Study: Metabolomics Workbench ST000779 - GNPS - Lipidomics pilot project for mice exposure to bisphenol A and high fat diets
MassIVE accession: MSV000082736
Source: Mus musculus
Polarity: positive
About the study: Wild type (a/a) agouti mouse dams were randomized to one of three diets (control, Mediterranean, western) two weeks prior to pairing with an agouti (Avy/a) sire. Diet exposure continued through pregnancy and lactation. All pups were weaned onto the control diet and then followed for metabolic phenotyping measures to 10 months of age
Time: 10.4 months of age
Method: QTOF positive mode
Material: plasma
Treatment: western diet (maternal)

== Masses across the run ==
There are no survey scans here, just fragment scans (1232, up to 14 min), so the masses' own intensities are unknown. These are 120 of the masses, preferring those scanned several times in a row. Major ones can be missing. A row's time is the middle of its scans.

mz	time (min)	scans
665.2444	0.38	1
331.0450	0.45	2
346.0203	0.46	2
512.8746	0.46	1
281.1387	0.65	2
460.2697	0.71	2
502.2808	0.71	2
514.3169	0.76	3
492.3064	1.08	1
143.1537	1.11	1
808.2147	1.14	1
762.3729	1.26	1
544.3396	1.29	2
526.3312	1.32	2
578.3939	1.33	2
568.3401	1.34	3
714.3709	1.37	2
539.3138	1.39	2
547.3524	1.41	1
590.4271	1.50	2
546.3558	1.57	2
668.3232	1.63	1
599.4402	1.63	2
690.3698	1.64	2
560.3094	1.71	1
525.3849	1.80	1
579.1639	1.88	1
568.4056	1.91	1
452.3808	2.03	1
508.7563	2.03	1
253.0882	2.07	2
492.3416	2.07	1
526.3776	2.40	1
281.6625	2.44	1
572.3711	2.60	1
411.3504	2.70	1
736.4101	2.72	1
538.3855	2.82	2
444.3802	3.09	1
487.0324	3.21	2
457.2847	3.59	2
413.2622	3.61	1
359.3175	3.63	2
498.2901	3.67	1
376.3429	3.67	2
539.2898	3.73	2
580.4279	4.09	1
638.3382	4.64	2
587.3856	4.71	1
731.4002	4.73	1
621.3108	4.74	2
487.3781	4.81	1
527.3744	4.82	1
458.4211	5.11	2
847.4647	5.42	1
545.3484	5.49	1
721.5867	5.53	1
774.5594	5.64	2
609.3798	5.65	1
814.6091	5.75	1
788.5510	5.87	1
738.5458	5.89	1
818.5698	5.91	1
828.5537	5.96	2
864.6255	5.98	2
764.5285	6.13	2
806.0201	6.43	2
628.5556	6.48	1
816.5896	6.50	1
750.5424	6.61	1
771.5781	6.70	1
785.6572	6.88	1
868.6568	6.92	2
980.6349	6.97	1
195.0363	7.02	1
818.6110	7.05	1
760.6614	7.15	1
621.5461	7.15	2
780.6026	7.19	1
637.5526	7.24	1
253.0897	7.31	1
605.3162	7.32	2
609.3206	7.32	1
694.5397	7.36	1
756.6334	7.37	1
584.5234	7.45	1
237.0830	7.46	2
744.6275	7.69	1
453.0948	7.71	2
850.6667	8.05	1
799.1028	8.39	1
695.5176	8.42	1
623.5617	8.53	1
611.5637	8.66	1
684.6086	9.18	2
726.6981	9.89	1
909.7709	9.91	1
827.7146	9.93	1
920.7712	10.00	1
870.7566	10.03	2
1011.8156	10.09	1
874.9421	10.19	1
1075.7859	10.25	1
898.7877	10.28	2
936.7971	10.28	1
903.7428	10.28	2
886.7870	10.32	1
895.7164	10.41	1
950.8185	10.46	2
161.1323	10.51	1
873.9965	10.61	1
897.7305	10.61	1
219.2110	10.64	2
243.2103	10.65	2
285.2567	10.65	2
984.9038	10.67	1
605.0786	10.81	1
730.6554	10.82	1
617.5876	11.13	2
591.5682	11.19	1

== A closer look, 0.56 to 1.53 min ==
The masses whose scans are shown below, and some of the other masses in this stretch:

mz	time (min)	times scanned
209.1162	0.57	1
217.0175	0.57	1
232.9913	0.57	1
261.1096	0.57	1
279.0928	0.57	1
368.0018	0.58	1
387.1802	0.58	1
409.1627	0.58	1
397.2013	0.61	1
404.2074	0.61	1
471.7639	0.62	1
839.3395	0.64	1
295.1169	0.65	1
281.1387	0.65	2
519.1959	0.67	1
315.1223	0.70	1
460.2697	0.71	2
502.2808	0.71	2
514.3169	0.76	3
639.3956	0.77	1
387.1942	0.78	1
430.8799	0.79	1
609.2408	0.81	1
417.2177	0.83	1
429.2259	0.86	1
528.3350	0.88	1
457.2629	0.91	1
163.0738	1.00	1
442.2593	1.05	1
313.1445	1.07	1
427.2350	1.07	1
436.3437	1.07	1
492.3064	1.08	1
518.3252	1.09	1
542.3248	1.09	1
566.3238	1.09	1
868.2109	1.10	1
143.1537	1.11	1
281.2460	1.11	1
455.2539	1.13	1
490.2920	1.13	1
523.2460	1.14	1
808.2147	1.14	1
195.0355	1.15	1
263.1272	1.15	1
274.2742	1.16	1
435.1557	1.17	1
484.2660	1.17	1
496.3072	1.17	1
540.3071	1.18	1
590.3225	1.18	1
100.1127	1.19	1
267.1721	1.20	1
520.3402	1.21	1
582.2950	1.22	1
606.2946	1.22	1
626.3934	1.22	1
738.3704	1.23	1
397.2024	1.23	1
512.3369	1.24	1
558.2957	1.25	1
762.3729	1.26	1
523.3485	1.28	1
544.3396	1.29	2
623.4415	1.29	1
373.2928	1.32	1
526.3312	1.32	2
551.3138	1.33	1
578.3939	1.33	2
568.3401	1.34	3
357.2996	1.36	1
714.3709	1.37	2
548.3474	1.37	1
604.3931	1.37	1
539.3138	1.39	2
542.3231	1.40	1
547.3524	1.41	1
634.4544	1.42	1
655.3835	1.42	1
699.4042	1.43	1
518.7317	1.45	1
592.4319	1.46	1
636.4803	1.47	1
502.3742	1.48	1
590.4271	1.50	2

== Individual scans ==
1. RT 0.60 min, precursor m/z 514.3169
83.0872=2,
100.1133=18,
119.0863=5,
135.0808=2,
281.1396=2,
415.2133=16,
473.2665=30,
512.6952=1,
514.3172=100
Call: Small ions: 119.0863 C9H11+, 100.1133 C6H14N+.

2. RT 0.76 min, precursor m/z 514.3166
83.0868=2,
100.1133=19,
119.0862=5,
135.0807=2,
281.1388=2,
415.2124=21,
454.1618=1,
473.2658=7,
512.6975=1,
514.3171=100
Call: Small ions: 119.0862 C9H11+, 100.1133 C6H14N+, 83.0868 C6H11+.

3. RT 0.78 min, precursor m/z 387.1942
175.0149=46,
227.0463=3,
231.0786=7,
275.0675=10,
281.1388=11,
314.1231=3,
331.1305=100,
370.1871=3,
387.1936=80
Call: Tentative composition C21H27N2O5+. A better scan would help confirm this. Estimated probability 0.68.
Assigned peaks:
  231.0786 C12H11N2O3+
  275.0675 C13H11N2O5+
  281.1388 C15H21O5+
  331.1305 C17H19N2O5+ (loss of C4H8)
  387.1936 C21H27N2O5+ (precursor)

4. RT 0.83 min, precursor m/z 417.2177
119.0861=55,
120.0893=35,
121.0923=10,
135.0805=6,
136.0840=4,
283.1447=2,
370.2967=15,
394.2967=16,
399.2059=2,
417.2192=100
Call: Small ions: 119.0861 C9H11+. Candidate ion formulas, none certain: C26H29N2O3+, score 0.42.

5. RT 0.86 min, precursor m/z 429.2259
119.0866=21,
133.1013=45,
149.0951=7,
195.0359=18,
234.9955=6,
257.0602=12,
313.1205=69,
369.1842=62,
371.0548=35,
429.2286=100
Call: Small ions: 133.1013 C10H13+, 119.0866 C9H11+.

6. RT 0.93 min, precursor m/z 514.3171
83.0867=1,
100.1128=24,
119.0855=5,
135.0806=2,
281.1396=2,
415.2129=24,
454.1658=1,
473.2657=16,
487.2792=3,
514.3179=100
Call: Small ions: 119.0855 C9H11+, 100.1128 C6H14N+, 83.0867 C6H11+.

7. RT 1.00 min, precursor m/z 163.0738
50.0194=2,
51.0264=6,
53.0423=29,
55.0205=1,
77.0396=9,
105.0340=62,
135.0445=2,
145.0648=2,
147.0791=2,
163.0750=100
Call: Likely formula C10H10O2 ([M+H]+, ion C10H11O2+). Estimated probability 0.86.
Possible structures for C10H10O2 [M+H]+ (probability):
  Benzoylacetone, CC(=O)CC(=O)c1ccccc1 0.21
  cyclopropyl benzoate, O=C(OC1CC1)c1ccccc1 0.13
  5-hex-2-ynylidenefuran-2-one, CCCC#CC=C1C=CC(=O)O1 0.06
  Allyl benzoate, C=CCOC(=O)c1ccccc1 0.06
  prop-1-en-2-yl benzoate, C=C(C)OC(=O)c1ccccc1 0.06
  something else 0.48
Assigned peaks:
  77.0396 C6H5+ (loss of C4H6O2)
  105.0340 C7H5O+ (loss of C3H6O)
  163.0750 C10H11O2+ (precursor)

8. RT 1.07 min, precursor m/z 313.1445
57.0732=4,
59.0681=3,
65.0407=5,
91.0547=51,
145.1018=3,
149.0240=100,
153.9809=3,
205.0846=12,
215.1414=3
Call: [M+H]+ of C19H20O4; probably Benzyl butyl phthalate, CCCCOC(=O)c1ccccc1C(=O)OCc1ccccc1 or a near isomer. Estimated probability 0.89. Class: Benzene and substituted derivatives.
Assigned peaks:
  91.0547 C7H7+
  149.0240 C8H5O3+

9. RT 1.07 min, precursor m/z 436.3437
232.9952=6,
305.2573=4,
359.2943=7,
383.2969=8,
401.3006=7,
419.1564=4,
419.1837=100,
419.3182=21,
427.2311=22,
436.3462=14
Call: Tentative composition C26H46NO4+. Some main peaks are unassigned, so the spectrum may be mixed.

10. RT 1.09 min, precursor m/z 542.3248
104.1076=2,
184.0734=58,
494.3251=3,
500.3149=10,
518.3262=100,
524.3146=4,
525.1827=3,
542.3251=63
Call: Lipid: LPC 20:5 (C28H48NO7P, [M+H]+). Double-bond position and branching are not determined.
Assigned peaks:
  184.0734 C5H15NO4P+
  500.3149 C26H47NO6P+ (loss of C2H2O)
  542.3251 C28H49NO7P+ (precursor)

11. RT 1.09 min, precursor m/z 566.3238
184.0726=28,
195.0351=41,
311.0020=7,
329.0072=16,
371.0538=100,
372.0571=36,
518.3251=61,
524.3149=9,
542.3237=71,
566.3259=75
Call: Tentative composition C28H50NNaO7P+. A better scan would help confirm this.

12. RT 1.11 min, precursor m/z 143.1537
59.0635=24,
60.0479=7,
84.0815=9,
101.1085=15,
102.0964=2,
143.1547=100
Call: Likely formula C8H18N2 ([M+H]+, ion C8H19N2+).

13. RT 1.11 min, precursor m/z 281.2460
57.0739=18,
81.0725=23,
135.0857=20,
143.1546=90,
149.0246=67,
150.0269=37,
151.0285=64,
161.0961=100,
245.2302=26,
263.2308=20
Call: Unassigned.

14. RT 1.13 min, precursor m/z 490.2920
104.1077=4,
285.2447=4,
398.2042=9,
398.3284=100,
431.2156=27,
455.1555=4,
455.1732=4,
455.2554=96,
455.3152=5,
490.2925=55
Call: Tentative composition C22H46NNaO7P+. Estimated probability 0.75. Class: Glycerophospholipids. A better scan would help confirm this.
Assigned peaks:
  431.2156 C19H37NaO7P+ (loss of C3H9N)
  490.2925 C22H46NNaO7P+ (precursor)

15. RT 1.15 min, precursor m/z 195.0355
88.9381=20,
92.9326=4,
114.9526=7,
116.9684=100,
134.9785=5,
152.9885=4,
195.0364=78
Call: Likely inorganic or metal-containing ion. Estimated probability 0.80.

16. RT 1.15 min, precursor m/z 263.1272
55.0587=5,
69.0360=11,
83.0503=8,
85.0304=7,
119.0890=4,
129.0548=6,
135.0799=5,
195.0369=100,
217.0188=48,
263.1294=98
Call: Tentative composition C15H19O4+. A better scan would help confirm this. Some main peaks are unassigned, so the spectrum may be mixed.

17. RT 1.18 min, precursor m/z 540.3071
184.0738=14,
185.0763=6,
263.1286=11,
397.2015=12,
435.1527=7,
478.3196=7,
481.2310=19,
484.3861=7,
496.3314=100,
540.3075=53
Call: Tentative composition C26H48NNaO7P+. This ion alone may not settle the call.

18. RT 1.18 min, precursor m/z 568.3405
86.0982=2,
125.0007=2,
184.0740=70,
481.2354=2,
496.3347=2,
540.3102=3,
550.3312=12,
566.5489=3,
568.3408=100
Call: [M+H]+ of LPC 22:6, C30H50NO7P; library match, given at the level the spectrum supports. Compound class: lysophosphatidylcholine.
Assigned peaks:
  125.0007 C2H6O4P+
  184.0740 C5H15NO4P+
  550.3312 C30H49NO6P+ (loss of H2O)
  568.3408 C30H51NO7P+ (precursor)

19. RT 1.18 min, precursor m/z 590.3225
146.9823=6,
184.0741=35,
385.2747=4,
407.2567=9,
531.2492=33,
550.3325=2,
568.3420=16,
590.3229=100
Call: Tentative composition C30H50NNaO7P+. Estimated probability 0.81. Class: Glycerophospholipids.
Assigned peaks:
  146.9823 C2H5NaO4P+
  531.2492 C27H41NaO7P+ (loss of C3H9N)
  590.3229 C30H50NNaO7P+ (precursor)

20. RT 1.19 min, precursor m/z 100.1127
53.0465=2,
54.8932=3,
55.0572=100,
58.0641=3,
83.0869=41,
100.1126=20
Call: Mass differences fit NH3 to 83.0869. Small ions: 83.0869 C6H11+.

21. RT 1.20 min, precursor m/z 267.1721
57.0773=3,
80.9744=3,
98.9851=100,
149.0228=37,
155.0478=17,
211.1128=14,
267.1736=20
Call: [M+H]+ of C12H27O4P, probably Tributyl phosphate, CCCCOP(=O)(OCCCC)OCCCC. Estimated probability 0.74. Class: Organic phosphoric acids and derivatives.
Possible structures for C12H27O4P [M+H]+ (probability):
  Tributyl phosphate, CCCCOP(=O)(OCCCC)OCCCC 0.74
  Triisobutyl phosphate, CC(C)COP(=O)(OCC(C)C)OCC(C)C 0.04
  something else 0.22
Assigned peaks:
  98.9851 H4O4P+
  155.0478 C4H12O4P+
  267.1736 C12H28O4P+ (precursor)

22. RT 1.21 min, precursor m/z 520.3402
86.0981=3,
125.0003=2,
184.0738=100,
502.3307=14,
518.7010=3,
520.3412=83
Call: Likely formula C26H50NO7P ([M+H]+, ion C26H51NO7P+). Estimated probability 0.95. Class: Glycerophospholipids.
Assigned peaks:
  184.0738 C5H15NO4P+
  502.3307 C26H49NO6P+ (loss of H2O)
  520.3412 C26H51NO7P+ (precursor)

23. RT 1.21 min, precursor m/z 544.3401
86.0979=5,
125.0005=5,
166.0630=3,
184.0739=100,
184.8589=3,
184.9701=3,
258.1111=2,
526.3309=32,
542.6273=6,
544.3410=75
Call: Level 3: LPC 20:4 | C28H50NO7P | [M+H]+. Double-bond position and branching are not determined.
Assigned peaks:
  125.0005 C2H6O4P+
  184.0739 C5H15NO4P+
  526.3309 C28H49NO6P+ (loss of H2O)
  544.3410 C28H51NO7P+ (precursor)

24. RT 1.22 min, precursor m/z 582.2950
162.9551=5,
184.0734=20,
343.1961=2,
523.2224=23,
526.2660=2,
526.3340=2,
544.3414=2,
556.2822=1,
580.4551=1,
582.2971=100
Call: Comes out with scan 23, and together they fit one molecule, C28H50NO7P, as [M+H]+ there and [M+K]+ here. Likely the lipid LPC 20:4 (C28H50NO7P, [M+K]+). This ion alone may not settle the call. Estimated probability 0.83.
Assigned peaks:
  162.9551 C2H5KO4P+
  523.2224 C25H41KO7P+ (loss of C3H9N)
  526.3340 C28H49NO6P+ (loss of HKO)
  556.2822 C26H48KNO7P+ (loss of C2H2)
  582.2971 C28H50KNO7P+ (precursor)

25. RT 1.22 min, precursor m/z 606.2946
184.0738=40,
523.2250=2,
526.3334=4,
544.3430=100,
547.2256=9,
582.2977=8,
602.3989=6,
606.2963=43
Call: Tentative composition C30H50KNO7P+. This ion alone may not settle the call. Some main peaks are unassigned, so the spectrum may be mixed.

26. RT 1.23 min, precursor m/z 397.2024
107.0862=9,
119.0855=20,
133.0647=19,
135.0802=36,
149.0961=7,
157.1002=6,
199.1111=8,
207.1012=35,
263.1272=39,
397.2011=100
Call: Tentative composition C24H29O5+. Estimated probability 0.58.
Possible structures for C24H30O6 [M+H-H2O]+ (probability):
  Dimethyldibenzylidene sorbitol, Cc1ccc(C2OC3COC(c4ccc(C)c(C)c4)OC3C(C(O)CO)O2)cc1C 0.10
  Cc1cc(C)cc(C2OC3COC(c4cc(C)cc(C)c4)OC3C(C(O)CO)O2)c1 0.03
  something else 0.87
Assigned peaks:
  107.0862 C8H11+
  119.0855 C9H11+
  133.0647 C9H9O+
  135.0802 C9H11O+
  149.0961 C10H13O+
  199.1111 C14H15O+
  207.1012 C12H15O3+
  263.1272 C15H19O4+
  397.2011 C24H29O5+ (precursor)

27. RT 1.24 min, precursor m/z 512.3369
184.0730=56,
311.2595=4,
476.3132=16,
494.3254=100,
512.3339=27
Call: Tentatively the lipid LPC 16:0;O (C24H50NO8P, [M+H]+). A better scan would help confirm this. Estimated probability 0.72.
Assigned peaks:
  184.0730 C5H15NO4P+
  476.3132 C24H47NO6P+ (loss of 2 H2O)
  494.3254 C24H49NO7P+ (loss of H2O)
  512.3339 C24H51NO8P+ (precursor)

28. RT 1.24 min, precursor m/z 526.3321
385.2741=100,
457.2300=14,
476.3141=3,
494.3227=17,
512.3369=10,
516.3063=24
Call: Tentative composition C28H49NO6P+. This ion alone may not settle the call. Estimated probability 0.72.

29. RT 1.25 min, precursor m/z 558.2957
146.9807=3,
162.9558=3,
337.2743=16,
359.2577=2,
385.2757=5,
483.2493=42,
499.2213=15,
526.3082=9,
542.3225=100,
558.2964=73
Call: Appears at about the same time as scan 22, and the two masses fit one molecule, C26H50NO7P, as [M+H]+ there and [M+K]+ here. That would make the ion C26H50KNO7P+.

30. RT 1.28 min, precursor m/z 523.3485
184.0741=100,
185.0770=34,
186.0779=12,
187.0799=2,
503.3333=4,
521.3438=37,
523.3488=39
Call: Tentatively the lipid LPC 17:2 (C25H48NO7P, [M+NH4]+). Estimated probability 0.67.
Assigned peaks:
  184.0741 C5H15NO4P+

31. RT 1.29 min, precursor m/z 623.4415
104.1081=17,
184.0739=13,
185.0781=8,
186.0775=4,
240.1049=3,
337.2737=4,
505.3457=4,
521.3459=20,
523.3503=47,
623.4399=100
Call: Tentatively the lipid PC 23:1 (C31H60NO8P, [M+NH4]+). Estimated probability 0.58.
Assigned peaks:
  104.1081 C5H14NO+
  184.0739 C5H15NO4P+
  337.2737 C21H37O3+
  505.3457 C30H50O4P+
  523.3503 C25H52N2O7P+
  623.4399 C31H64N2O8P+ (precursor)

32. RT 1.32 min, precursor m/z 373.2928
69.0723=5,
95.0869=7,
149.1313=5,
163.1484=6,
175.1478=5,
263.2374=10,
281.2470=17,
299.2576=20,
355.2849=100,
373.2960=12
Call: Tentatively the lipid MG 18:1;O (C21H40O5, [M+H]+). Estimated probability 0.65.
Assigned peaks:
  95.0869 C7H11+
  163.1484 C12H19+
  175.1478 C13H19+
  263.2374 C18H31O+
  281.2470 C18H33O2+ (loss of C3H8O3)
  299.2576 C18H35O3+ (loss of C3H6O2)
  355.2849 C21H39O4+ (loss of H2O)
  373.2960 C21H41O5+ (precursor)

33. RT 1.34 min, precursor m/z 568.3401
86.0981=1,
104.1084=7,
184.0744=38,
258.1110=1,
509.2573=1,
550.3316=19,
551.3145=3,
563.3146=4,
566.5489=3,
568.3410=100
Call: LPC 22:6, C30H50NO7P, [M+H]+; lysophosphatidylcholine by its class-specific fragments. The chain is known only by its carbons and double bonds.
Assigned peaks:
  104.1084 C5H14NO+
  184.0744 C5H15NO4P+
  550.3316 C30H49NO6P+ (loss of H2O)
  551.3145 C30H48O7P+ (loss of NH3)
  568.3410 C30H51NO7P+ (precursor)

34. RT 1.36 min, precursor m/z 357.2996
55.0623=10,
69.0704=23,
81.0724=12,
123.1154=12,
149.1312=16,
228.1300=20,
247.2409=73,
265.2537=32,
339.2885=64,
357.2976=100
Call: Mass differences fit H2O to 339.2885. Small ions: 69.0704 C5H9+.

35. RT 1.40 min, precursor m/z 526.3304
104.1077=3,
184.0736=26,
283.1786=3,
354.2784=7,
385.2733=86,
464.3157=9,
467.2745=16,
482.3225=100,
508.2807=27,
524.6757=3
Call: Composition C28H49NO6P+; not identified further. This ion alone may not settle the call.

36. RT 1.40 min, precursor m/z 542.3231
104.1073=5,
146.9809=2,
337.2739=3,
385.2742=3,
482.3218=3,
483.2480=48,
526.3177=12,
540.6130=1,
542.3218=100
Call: Likely formula C26H50NO7P ([M+Na]+, ion C26H50NNaO7P+). Estimated probability 0.95. Class: Glycerophospholipids.
Assigned peaks:
  104.1073 C5H14NO+
  483.2480 C23H41NaO7P+ (loss of C3H9N)
  542.3218 C26H50NNaO7P+ (precursor)

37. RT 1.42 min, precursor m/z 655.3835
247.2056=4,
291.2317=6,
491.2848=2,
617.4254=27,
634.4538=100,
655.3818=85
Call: Composition C33H60KO10+; not identified further. This ion alone may not settle the call. Some main peaks are unassigned, so the spectrum may be mixed.

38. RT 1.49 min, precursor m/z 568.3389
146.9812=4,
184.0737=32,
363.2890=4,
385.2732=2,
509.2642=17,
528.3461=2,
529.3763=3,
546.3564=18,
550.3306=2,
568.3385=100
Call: Tentative composition C28H52NNaO7P+. Estimated probability 0.62. Class: Glycerophospholipids.
Assigned peaks:
  146.9812 C2H5NaO4P+
  509.2642 C25H43NaO7P+ (loss of C3H9N)
  550.3306 C28H50NNaO6P+ (loss of H2O)
  568.3385 C28H52NNaO7P+ (precursor)

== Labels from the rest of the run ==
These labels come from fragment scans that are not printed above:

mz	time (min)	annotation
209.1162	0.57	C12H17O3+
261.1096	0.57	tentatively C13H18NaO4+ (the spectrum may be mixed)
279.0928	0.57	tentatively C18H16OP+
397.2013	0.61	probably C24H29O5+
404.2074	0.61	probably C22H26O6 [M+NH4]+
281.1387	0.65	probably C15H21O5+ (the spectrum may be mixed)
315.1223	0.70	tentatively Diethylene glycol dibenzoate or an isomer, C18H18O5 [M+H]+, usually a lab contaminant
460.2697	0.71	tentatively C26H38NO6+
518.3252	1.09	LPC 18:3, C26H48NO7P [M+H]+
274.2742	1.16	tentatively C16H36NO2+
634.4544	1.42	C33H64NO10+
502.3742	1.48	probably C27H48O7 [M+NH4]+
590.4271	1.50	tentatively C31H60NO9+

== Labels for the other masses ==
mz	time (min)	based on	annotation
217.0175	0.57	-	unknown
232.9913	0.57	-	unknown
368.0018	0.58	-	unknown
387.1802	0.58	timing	probably [M+H]+ of the molecule that gives 404.2074 (C22H26O6)
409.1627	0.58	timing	probably [M+Na]+ of the molecule that gives 404.2074 (C22H26O6)
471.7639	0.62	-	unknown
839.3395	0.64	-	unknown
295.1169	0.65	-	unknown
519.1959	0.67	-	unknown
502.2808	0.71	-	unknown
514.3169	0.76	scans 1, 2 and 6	unknown
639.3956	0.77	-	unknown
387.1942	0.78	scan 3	tentatively C21H27N2O5+
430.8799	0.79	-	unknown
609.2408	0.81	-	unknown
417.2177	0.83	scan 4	unknown
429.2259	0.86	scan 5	unknown
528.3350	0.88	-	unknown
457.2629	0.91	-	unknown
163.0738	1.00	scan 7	probably C10H10O2 [M+H]+
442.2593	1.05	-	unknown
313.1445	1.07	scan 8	likely Benzyl butyl phthalate or an isomer, C19H20O4 [M+H]+, usually a lab contaminant
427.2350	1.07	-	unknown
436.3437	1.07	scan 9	tentatively C26H46NO4+ (the spectrum may be mixed)
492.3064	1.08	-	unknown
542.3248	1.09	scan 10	LPC 20:5, C28H48NO7P [M+H]+
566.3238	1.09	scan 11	tentatively C28H50NNaO7P+
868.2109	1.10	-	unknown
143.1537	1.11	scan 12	probably C8H18N2 [M+H]+
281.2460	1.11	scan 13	unknown
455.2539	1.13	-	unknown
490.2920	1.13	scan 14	tentatively C22H46NNaO7P+
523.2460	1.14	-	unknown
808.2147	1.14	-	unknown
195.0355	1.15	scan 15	probably an inorganic or metal-containing ion
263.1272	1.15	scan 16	tentatively C15H19O4+ (the spectrum may be mixed)
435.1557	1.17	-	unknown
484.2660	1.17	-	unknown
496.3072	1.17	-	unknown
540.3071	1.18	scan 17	tentatively C26H48NNaO7P+
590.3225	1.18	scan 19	tentatively C30H50NNaO7P+
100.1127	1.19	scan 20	unknown
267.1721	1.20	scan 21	likely Tributyl phosphate, C12H27O4P [M+H]+, usually a lab contaminant
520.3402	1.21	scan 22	probably C26H50NO7P [M+H]+
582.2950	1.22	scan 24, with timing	probably [M+K]+ of the molecule that gives 544.3396 (LPC 20:4)
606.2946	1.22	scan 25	tentatively C30H50KNO7P+ (the spectrum may be mixed)
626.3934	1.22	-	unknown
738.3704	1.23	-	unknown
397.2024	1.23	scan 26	tentatively C24H29O5+
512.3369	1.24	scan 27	tentatively LPC 16:0;O, C24H50NO8P [M+H]+
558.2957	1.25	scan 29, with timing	probably [M+K]+ of the molecule that gives 520.3402 (C26H50NO7P)
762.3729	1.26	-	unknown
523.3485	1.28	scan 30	tentatively LPC 17:2, C25H48NO7P [M+NH4]+
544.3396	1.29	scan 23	LPC 20:4, C28H50NO7P [M+H]+
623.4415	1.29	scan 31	tentatively PC 23:1, C31H60NO8P [M+NH4]+
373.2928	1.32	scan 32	tentatively MG 18:1;O, C21H40O5 [M+H]+
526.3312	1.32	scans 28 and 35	tentatively C28H49NO6P+
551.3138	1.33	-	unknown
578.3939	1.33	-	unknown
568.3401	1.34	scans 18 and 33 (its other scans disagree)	putatively LPC 22:6, C30H50NO7P [M+H]+
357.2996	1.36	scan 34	unknown
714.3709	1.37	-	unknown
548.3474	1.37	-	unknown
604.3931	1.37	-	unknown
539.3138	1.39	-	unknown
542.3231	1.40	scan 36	probably C26H50NO7P [M+Na]+
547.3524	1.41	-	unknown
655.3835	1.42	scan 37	probably C33H60KO10+ (the spectrum may be mixed)
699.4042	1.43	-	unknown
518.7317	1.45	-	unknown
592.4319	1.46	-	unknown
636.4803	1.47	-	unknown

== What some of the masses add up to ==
- At 0.61 min, 3 masses probably come from one molecule, C22H26O6: 404.2074 [M+NH4]+, 387.1802 [M+H]+ and 409.1627 [M+Na]+.
- At 1.21 min, 2 masses probably come from one molecule, C26H50NO7P: 520.3402 [M+H]+ and 558.2957 [M+K]+.
- At 1.29 min, 2 masses probably come from one molecule, LPC 20:4 (C28H50NO7P): 544.3396 [M+H]+ and 582.2950 [M+K]+.